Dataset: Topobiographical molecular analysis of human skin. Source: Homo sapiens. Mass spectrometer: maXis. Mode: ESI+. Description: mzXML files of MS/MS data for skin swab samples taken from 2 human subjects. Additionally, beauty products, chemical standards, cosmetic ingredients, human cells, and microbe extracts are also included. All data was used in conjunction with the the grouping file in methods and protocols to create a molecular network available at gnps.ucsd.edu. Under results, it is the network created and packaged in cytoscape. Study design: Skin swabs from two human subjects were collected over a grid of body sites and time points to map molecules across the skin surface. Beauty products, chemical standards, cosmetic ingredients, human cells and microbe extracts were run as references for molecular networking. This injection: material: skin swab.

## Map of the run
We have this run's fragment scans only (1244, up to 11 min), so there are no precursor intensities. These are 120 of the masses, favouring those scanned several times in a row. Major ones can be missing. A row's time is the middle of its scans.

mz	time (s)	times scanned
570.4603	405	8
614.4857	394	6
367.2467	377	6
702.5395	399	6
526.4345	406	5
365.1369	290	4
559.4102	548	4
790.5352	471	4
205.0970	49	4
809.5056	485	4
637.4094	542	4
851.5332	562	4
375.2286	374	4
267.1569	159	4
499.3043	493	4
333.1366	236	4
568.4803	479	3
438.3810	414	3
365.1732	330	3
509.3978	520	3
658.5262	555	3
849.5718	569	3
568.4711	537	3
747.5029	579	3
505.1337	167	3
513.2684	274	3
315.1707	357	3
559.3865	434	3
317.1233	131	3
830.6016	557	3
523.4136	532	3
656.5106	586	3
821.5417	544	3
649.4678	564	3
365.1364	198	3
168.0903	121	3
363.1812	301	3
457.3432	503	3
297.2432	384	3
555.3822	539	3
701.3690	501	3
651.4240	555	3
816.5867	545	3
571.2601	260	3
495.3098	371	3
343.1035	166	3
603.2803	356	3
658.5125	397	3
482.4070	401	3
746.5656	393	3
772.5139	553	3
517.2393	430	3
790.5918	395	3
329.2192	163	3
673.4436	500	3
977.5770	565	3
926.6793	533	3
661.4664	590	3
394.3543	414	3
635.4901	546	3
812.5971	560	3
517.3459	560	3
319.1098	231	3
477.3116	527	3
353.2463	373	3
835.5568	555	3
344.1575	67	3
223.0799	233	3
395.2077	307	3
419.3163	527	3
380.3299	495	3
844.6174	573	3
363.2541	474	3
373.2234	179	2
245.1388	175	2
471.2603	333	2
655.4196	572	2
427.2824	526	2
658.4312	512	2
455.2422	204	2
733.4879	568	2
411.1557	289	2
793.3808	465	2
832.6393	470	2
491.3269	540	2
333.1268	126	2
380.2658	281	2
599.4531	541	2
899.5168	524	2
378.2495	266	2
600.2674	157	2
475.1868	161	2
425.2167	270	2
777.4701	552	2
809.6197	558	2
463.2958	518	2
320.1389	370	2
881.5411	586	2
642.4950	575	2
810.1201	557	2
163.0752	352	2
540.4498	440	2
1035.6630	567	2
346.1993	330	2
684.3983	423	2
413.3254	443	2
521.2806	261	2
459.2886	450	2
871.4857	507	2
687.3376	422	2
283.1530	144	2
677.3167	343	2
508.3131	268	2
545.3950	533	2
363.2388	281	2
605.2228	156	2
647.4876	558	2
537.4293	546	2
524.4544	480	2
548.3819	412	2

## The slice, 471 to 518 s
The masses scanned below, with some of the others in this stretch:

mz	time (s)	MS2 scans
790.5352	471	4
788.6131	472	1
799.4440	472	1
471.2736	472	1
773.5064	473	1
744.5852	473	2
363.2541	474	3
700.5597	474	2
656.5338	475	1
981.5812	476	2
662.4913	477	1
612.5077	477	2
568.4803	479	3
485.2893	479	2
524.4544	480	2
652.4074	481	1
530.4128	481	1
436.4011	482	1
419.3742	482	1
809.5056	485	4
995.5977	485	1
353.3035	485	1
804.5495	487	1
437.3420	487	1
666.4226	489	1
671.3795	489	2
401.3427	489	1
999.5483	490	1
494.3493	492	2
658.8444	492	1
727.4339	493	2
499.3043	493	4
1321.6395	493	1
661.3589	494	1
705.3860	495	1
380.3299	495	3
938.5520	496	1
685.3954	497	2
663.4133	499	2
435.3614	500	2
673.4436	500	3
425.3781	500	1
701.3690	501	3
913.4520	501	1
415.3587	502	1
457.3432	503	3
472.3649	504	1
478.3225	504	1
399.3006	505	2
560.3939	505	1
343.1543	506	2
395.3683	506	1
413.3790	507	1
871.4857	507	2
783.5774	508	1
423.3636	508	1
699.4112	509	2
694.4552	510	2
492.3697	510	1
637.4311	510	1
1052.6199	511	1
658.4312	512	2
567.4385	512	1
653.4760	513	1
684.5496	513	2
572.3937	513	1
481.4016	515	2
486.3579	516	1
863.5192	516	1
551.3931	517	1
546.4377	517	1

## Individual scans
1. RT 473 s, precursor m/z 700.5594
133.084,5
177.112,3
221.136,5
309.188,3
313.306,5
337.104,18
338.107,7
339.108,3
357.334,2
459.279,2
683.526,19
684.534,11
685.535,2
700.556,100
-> Likely formula C36H74O11 ([M+NH4]+, ion C36H78NO11+).
Annotated peaks:
  133.084: C6H13O3+
  177.112: C8H17O4+
  221.136: C10H21O5+
  309.188: C14H29O7+
  313.306: C20H41O2+
  357.334: C22H45O3+
  459.279: C20H43O11+
  683.526: C36H75O11+ (loss of NH3)
  700.556: precursor
Candidates for C36H74O11 [M+NH4]+, with the chance of each:
  CCCCCCCCCCCCCCCCOCCOCCOCCOCCOCCOCCOCCOCCOCCOCCO, p=0.48
  something else, p=0.52

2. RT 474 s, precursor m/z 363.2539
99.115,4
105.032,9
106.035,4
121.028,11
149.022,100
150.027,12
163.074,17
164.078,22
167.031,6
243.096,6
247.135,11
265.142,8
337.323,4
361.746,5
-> Likely formula C22H34O4 ([M+H]+, ion C22H35O4+).
Annotated peaks:
  99.115: C7H15+
  105.032: C7H5O+
  121.028: C7H5O2+
  149.022: C8H5O3+
  163.074: C10H11O2+
  167.031: C8H7O4+ (loss of C14H28)
  265.142: C15H21O4+ (loss of C7H14)
Candidates for C22H34O4 [M+H]+, with the chance of each:
  diheptyl benzene-1,4-dicarboxylate, CCCCCCCOC(=O)c1ccc(C(=O)OCCCCCCC)cc1, p=0.09
  bis(5-methylhexyl) benzene-1,4-dicarboxylate, CC(C)CCCCOC(=O)c1ccc(C(=O)OCCCCC(C)C)cc1, p=0.05
  Diheptyl phthalate, CCCCCCCOC(=O)c1ccccc1C(=O)OCCCCCCC, p=0.05
  bis(2,4-dimethylpentan-3-yl) benzene-1,4-dicarboxylate, CC(C)C(OC(=O)c1ccc(C(=O)OC(C(C)C)C(C)C)cc1)C(C)C, p=0.05
  bis(2-methylhexyl) benzene-1,4-dicarboxylate, CCCCC(C)COC(=O)c1ccc(C(=O)OCC(C)CCCC)cc1, p=0.03
  something else, p=0.73

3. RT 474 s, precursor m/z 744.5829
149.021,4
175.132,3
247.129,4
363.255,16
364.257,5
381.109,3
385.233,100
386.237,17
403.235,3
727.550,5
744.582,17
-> Likely formula C38H78O12 ([M+NH4]+, ion C38H82NO12+). A better scan would help confirm this.
Annotated peaks:
  149.021: C8H5O3+
  385.233: C24H33O4+
  727.550: C38H79O12+ (loss of NH3)
  744.582: precursor
Candidates for C38H78O12 [M+NH4]+, with the chance of each:
  CCCCCCCCCCCCCCCCOCCOCCOCCOCCOCCOCCOCCOCCOCCOCCOCCO, p=0.39
  something else, p=0.61

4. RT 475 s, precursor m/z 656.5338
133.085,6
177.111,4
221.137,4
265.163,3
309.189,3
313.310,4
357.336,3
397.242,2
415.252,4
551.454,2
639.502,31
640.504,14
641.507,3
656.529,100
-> Likely formula C34H70O10 ([M+NH4]+, ion C34H74NO10+).
Annotated peaks:
  265.163: C12H25O6+
  309.189: C14H29O7+
  313.310: C20H41O2+
  357.336: C22H45O3+
  415.252: C18H39O10+
  551.454: C30H63O8+ (loss of C4H11NO2)
  639.502: C34H71O10+ (loss of NH3)
  656.529: precursor
Candidates for C34H70O10 [M+NH4]+, with the chance of each:
  CCCCCCCCCCCCCCCCOCCOCCOCCOCCOCCOCCOCCOCCOCCO, p=0.51
  something else, p=0.49

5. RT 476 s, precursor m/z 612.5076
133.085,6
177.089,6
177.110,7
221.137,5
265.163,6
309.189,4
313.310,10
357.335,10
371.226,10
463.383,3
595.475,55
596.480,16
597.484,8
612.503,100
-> [M+NH4]+ of C32H66O9; a weak lead is CCCCCCCCCCCCCCCCOCCOCCOCCOCCOCCOCCOCCOCCO or something close to it. Class: Organooxygen compounds.
Annotated peaks:
  265.163: C12H25O6+
  309.189: C14H29O7+
  313.310: C20H41O2+
  371.226: C16H35O9+
  595.475: C32H67O9+ (loss of NH3)
  612.503: precursor

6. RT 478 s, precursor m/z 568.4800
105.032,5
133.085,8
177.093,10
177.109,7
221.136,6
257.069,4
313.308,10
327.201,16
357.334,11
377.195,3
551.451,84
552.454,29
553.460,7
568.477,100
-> [M+NH4]+ of C30H62O8; a weak lead is CCCCCCCCCCCCCCCCOCCOCCOCCOCCOCCOCCOCCO or something close to it.
Annotated peaks:
  105.032: C7H5O+
  327.201: C14H31O8+
  551.451: C30H63O8+ (loss of NH3)
  568.477: precursor

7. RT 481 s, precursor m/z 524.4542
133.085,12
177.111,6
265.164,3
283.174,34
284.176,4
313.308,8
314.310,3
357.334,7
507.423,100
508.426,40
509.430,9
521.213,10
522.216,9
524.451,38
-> [M+NH4]+ of C28H58O7; a weak lead is CCCCCCCCCCCCCCCCOCCOCCOCCOCCOCCOCCO or something close to it.
Annotated peaks:
  283.174: C12H27O7+
  507.423: C28H59O7+ (loss of NH3)
  524.451: precursor

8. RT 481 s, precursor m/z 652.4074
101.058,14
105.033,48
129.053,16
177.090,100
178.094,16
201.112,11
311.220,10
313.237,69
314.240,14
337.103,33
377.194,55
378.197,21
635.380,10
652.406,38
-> Likely formula C35H54O10 ([M+NH4]+, ion C35H58NO10+).
Annotated peaks:
  101.058: C5H9O2+
  105.033: C7H5O+
  129.053: C6H9O3+
  201.112: C10H17O4+
  311.220: C18H31O4+
  313.237: C18H33O4+
  337.103: C20H17O5+
  377.194: C21H29O6+
  635.380: C35H55O10+ (loss of NH3)
  652.406: precursor

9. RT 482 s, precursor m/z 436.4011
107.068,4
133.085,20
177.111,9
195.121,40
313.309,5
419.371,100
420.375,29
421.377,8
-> [M+NH4]+ of C24H50O5; a weak lead is 2-[2-[2-(2-hexadecoxyethoxy)ethoxy]ethoxy]ethanol, CCCCCCCCCCCCCCCCOCCOCCOCCOCCO or something close to it.
Annotated peaks:
  195.121: C8H19O5+
  419.371: C24H51O5+ (loss of NH3)

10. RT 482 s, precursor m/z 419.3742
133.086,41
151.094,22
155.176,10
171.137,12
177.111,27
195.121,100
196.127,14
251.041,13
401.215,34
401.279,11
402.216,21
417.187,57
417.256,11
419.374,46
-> Comes out with scan 9, and together they fit one molecule, C24H50O5, as [M+NH4]+ there and [M+H]+ here. That would make the ion C24H51O5+.
Annotated peaks:
  151.094: C6H15O4+
  171.137: C10H19O2+
  195.121: C8H19O5+
  419.374: precursor
Candidates for C24H50O5 [M+H]+, with the chance of each:
  2-[2-[2-(2-hexadecoxyethoxy)ethoxy]ethoxy]ethanol, CCCCCCCCCCCCCCCCOCCOCCOCCOCCO, p=0.38
  2-[2-[2-(2-hexadecan-6-yloxyethoxy)ethoxy]ethoxy]ethanol, CCCCCCCCCCC(CCCCC)OCCOCCOCCOCCO, p=0.04
  2-[2-[2-(2-hexadecan-5-yloxyethoxy)ethoxy]ethoxy]ethanol, CCCCCCCCCCCC(CCCC)OCCOCCOCCOCCO, p=0.04
  CCCCCCC(CCC(CC)CCCC)OCCOCCOCCOCCO, p=0.03
  something else, p=0.51

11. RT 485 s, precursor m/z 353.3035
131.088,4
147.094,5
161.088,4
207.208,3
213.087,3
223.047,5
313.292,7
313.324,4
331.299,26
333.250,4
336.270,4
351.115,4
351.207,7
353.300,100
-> Tentative composition C20H42NaO3+. Another ion of the same compound would help confirm this.

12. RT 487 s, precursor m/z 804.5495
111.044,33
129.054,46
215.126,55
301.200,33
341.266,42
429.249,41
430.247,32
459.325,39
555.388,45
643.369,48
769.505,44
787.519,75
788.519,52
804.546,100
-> Tentative composition C42H78NO13+.
Annotated peaks:
  111.044: C6H7O2+
  129.054: C6H9O3+
  215.126: C11H19O4+
  301.200: C16H29O5+
  341.266: C20H37O4+
  459.325: C25H47O7+
  555.388: C31H55O8+
  769.505: C42H73O12+ (loss of H2O + NH3)
  787.519: C42H75O13+ (loss of NH3)
  788.519: C41H74NO13+ (loss of CH4)
  804.546: precursor

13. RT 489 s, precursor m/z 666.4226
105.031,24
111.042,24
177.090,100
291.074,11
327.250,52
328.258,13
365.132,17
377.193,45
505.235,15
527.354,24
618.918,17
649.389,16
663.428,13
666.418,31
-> Likely formula C36H56O10 ([M+NH4]+, ion C36H60NO10+).
Annotated peaks:
  105.031: C7H5O+
  111.042: C6H7O2+
  327.250: C19H35O4+
  377.193: C21H29O6+
  527.354: C29H51O8+ (loss of C7H9NO2)
  649.389: C36H57O10+ (loss of NH3)
  666.418: precursor

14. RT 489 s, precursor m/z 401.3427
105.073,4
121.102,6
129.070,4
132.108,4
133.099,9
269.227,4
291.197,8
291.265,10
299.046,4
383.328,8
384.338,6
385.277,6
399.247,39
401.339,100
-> Tentative composition C27H45O2+.

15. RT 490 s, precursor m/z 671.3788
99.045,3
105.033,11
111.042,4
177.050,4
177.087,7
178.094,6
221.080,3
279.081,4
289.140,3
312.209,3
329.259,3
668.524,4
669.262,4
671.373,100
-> Comes out with scan 13, and together they fit one molecule, C36H56O10, as [M+NH4]+ there and [M+Na]+ here. That would make the ion C36H56NaO10+.

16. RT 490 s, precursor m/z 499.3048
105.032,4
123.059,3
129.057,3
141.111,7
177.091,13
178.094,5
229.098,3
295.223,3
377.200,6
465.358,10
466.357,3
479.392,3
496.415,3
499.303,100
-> The ion is C28H44NaO6+. Another ion of the same compound would help confirm this.

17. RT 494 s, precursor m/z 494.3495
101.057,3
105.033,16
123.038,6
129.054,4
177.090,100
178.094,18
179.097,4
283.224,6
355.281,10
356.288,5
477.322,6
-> Likely formula C28H44O6 ([M+NH4]+, ion C28H48NO6+).
Annotated peaks:
  105.033: C7H5O+
  129.054: C6H9O3+
  283.224: C17H31O3+
  355.281: C21H39O4+ (loss of C7H9NO2)
  477.322: C28H45O6+ (loss of NH3)

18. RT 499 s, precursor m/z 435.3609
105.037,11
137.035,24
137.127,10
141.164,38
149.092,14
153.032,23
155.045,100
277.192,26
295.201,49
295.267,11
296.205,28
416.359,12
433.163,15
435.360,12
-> Tentative composition C24H52O4P+. A better scan would help confirm this.
Annotated peaks:
  137.035: C4H10O3P+
  141.164: C10H21+
  155.045: C4H12O4P+
  277.192: C14H30O3P+ (loss of C10H22O)
  295.201: C14H32O4P+ (loss of C10H20)
  435.360: precursor

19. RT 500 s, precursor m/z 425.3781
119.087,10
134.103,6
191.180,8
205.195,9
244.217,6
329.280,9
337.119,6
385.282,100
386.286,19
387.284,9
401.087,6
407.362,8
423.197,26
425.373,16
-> Tentative composition C30H49O+. A better scan would help confirm this. Much of the strong signal is not assigned to this ion.

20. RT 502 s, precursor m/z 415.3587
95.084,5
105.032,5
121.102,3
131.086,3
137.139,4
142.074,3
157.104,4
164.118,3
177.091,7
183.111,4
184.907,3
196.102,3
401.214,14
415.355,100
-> Tentative composition C28H47O2+. A better scan would help confirm this.

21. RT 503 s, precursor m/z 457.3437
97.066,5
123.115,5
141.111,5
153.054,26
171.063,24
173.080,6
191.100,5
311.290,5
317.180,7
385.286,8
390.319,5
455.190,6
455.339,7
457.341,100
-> Tentative composition C24H51NaO4P+. Another ion of the same compound would help confirm this.

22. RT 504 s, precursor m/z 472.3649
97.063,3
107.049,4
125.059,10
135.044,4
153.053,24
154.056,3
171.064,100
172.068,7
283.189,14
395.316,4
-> Likely formula C26H46O6 ([M+NH4]+, ion C26H50NO6+).
Annotated peaks:
  107.049: C7H7O+
  125.059: C7H9O2+
  153.053: C8H9O3+
  171.064: C8H11O4+
  283.189: C16H27O4+ (loss of C10H23NO2)

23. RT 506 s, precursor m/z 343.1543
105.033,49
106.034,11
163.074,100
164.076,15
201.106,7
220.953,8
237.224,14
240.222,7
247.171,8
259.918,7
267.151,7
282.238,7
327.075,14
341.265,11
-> Tentatively Di(propylene glycol) dibenzoate, CC(COCC(C)OC(=O)c1ccccc1)OC(=O)c1ccccc1 (C20H22O5, [M+H]+). A better scan would help confirm this.
Annotated peaks:
  105.033: C7H5O+
  163.074: C10H11O2+ (loss of C10H12O3)
Candidates for C20H22O5 [M+H]+, with the chance of each:
  Di(propylene glycol) dibenzoate, CC(COCC(C)OC(=O)c1ccccc1)OC(=O)c1ccccc1, p=0.50
  2-(2-benzoyloxypropoxy)propyl benzoate, CC(COC(=O)c1ccccc1)OCC(C)OC(=O)c1ccccc1, p=0.05
  3-(3-benzoyloxypropoxy)propyl benzoate, O=C(OCCCOCCCOC(=O)c1ccccc1)c1ccccc1, p=0.03
  something else, p=0.42

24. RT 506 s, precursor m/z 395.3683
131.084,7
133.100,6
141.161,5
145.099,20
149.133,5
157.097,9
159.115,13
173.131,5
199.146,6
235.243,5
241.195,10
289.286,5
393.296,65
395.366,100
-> Tentative composition C29H47+. A better scan would help confirm this.

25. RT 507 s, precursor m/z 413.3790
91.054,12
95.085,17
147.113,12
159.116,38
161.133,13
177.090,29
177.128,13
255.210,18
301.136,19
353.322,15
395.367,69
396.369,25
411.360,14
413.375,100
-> Tentative composition C29H49O+.
Annotated peaks:
  91.054: C7H7+
  95.085: C7H11+
  159.116: C12H15+
  161.133: C12H17+
  177.128: C12H17O+
  255.210: C19H27+ (loss of C10H22O)
  353.322: C26H41+ (loss of C3H8O)
  395.367: C29H47+ (loss of H2O)
  413.375: precursor

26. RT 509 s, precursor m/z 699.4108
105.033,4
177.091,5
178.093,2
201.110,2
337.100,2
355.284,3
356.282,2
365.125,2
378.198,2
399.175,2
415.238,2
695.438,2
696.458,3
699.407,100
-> Tentative composition C38H60NaO10+. Another ion of the same compound would help confirm this.
Annotated peaks:
  105.033: C7H5O+
  355.284: C21H39O4+
  699.407: precursor

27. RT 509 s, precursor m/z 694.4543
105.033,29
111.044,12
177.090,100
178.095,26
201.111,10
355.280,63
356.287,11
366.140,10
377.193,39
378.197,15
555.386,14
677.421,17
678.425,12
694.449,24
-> Likely formula C38H60O10 ([M+NH4]+, ion C38H64NO10+).
Annotated peaks:
  105.033: C7H5O+
  111.044: C6H7O2+
  201.111: C10H17O4+
  355.280: C21H39O4+
  366.140: C14H24NO10+
  377.193: C21H29O6+
  555.386: C31H55O8+ (loss of C7H9NO2)
  677.421: C38H61O10+ (loss of NH3)
  678.425: C37H60NO10+ (loss of CH4)
  694.449: precursor

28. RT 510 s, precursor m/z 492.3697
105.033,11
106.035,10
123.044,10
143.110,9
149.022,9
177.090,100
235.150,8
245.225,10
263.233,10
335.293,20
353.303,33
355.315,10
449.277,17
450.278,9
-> Tentative composition C29H50NO5+.
Annotated peaks:
  105.033: C7H5O+
  123.044: C7H7O2+
  149.022: C8H5O3+
  235.150: C18H19+
  245.225: C18H29+
  263.233: C18H31O+
  335.293: C22H39O2+ (loss of C7H11NO3)
  353.303: C22H41O3+ (loss of C7H9NO2)
  355.315: C22H43O3+ (loss of C7H7NO2)

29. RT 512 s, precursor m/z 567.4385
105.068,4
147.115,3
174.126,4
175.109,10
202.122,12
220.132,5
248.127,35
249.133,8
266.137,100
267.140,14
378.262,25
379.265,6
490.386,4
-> Tentative composition C32H59N2O6+. A better scan would help confirm this.
Annotated peaks:
  175.109: C12H15O+
  202.122: C13H16NO+
  220.132: C13H18NO2+
  248.127: C14H18NO3+
  249.133: C11H21O6+
  266.137: C14H20NO4+
  378.262: C22H36NO4+ (loss of C10H23NO2)

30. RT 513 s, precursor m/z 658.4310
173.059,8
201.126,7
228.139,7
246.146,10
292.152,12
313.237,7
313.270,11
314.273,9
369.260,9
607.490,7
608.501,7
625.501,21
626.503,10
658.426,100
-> Tentative composition C36H61NNaO8+. Another ion of the same compound would help confirm this.
Annotated peaks:
  173.059: C11H9O2+
  228.139: C15H18NO+
  313.237: C18H33O4+
  313.270: C19H37O3+
  658.426: precursor

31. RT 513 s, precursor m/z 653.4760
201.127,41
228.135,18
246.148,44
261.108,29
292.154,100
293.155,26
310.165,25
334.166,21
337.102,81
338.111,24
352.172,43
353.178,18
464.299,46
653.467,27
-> Tentative composition C36H65N2O8+. A better scan would help confirm this.
Annotated peaks:
  201.127: C14H17O+
  228.135: C15H18NO+
  246.148: C15H20NO2+
  292.154: C16H22NO4+
  310.165: C16H24NO5+
  352.172: C18H26NO6+
  464.299: C26H42NO6+ (loss of C10H23NO2)
  653.467: precursor

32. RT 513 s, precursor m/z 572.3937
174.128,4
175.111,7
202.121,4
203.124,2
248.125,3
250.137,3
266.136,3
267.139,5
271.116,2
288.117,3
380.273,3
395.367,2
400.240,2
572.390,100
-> Tentative composition C32H55NNaO6+. Another ion of the same compound would help confirm this.
Annotated peaks:
  174.128: C12H16N+
  175.111: C12H15O+
  267.139: C18H19O2+
  288.117: C14H19NNaO4+
  400.240: C22H35NNaO4+ (loss of C10H20O2)
  572.390: precursor

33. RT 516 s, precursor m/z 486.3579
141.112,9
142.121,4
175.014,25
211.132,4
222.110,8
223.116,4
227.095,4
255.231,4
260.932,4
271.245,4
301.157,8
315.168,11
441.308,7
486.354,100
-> Tentative composition C28H49NNaO4+. Another ion of the same compound would help confirm this.

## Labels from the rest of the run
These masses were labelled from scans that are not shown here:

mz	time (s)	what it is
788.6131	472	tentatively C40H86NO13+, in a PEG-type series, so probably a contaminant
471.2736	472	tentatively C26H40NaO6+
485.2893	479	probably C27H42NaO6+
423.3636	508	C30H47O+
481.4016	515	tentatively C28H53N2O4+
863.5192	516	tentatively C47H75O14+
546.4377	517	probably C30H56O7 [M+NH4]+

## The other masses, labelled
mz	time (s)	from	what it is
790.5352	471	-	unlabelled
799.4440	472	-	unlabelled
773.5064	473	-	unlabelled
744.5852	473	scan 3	probably C38H78O12 [M+NH4]+, in a PEG-type series, so probably a contaminant
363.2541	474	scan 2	probably C22H34O4 [M+H]+
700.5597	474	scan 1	probably C36H74O11 [M+NH4]+, in a PEG-type series, so probably a contaminant
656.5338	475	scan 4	probably C34H70O10 [M+NH4]+, in a PEG-type series, so probably a contaminant
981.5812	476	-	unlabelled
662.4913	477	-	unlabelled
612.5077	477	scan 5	tentatively CCCCCCCCCCCCCCCCOCCOCCOCCOCCOCCOCCOCCOCCO or an isomer, C32H66O9 [M+NH4]+, usually a lab contaminant
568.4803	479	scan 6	tentatively CCCCCCCCCCCCCCCCOCCOCCOCCOCCOCCOCCOCCO or an isomer, C30H62O8 [M+NH4]+, usually a lab contaminant
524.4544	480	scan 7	tentatively CCCCCCCCCCCCCCCCOCCOCCOCCOCCOCCOCCO or an isomer, C28H58O7 [M+NH4]+, usually a lab contaminant
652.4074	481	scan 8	probably C35H54O10 [M+NH4]+
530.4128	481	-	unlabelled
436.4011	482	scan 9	tentatively 2-[2-[2-(2-hexadecoxyethoxy)ethoxy]ethoxy]ethanol or an isomer, C24H50O5 [M+NH4]+, usually a lab contaminant
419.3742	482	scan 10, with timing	probably [M+H]+ of the molecule that gives 436.4011 (C24H50O5), usually a lab contaminant
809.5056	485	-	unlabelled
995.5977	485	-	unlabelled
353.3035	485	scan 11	tentatively C20H42NaO3+
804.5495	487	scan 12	tentatively C42H78NO13+
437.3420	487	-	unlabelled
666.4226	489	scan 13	probably C36H56O10 [M+NH4]+
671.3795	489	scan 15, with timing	probably [M+Na]+ of the molecule that gives 666.4226 (C36H56O10)
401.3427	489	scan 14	tentatively C27H45O2+
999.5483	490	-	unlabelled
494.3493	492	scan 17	probably C28H44O6 [M+NH4]+
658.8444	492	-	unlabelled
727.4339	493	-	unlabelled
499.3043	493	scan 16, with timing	probably [M+Na]+ of the molecule that gives 494.3493 (C28H44O6)
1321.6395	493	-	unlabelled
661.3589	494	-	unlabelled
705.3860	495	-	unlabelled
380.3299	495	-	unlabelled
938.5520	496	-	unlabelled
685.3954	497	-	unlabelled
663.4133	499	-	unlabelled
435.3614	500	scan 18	tentatively C24H52O4P+
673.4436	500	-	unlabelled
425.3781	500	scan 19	tentatively C30H49O+ (the spectrum may be mixed)
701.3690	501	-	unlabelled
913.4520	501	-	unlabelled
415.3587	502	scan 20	tentatively C28H47O2+
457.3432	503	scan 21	tentatively C24H51NaO4P+
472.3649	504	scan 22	probably C26H46O6 [M+NH4]+
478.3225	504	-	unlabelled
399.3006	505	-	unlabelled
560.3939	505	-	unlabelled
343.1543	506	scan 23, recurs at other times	tentatively Di(propylene glycol) dibenzoate, C20H22O5 [M+H]+, usually a lab contaminant (perhaps background, or a peak's tail)
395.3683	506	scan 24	tentatively C29H47+
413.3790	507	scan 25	tentatively C29H49O+
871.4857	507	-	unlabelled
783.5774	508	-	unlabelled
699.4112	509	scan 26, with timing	probably [M+Na]+ of the molecule that gives 694.4552 (C38H60O10)
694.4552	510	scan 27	probably C38H60O10 [M+NH4]+
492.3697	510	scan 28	tentatively C29H50NO5+
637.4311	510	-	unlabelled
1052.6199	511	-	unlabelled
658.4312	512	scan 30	tentatively C36H61NNaO8+
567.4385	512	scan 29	tentatively C32H59N2O6+
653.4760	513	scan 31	tentatively C36H65N2O8+
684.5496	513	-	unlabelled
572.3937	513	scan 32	tentatively C32H55NNaO6+
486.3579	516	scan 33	tentatively C28H49NNaO4+
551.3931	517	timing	probably [M+Na]+ of the molecule that gives 546.4377 (C30H56O7)

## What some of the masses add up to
- At 482 s, 2 masses probably come from one molecule, tentatively 2-[2-[2-(2-hexadecoxyethoxy)ethoxy]ethoxy]ethanol or an isomer (C24H50O5), usually a lab contaminant: 436.4011 [M+NH4]+ and 419.3742 [M+H]+.
- At 489 s, 2 masses probably come from one molecule, C36H56O10: 666.4226 [M+NH4]+ and 671.3795 [M+Na]+.
- At 492 s, 2 masses probably come from one molecule, C28H44O6: 494.3493 [M+NH4]+ and 499.3043 [M+Na]+.
- At 510 s, 2 masses probably come from one molecule, C38H60O10: 694.4552 [M+NH4]+ and 699.4112 [M+Na]+.
- At 517 s, 2 masses probably come from one molecule, C30H56O7: 546.4377 [M+NH4]+ and 551.3931 [M+Na]+.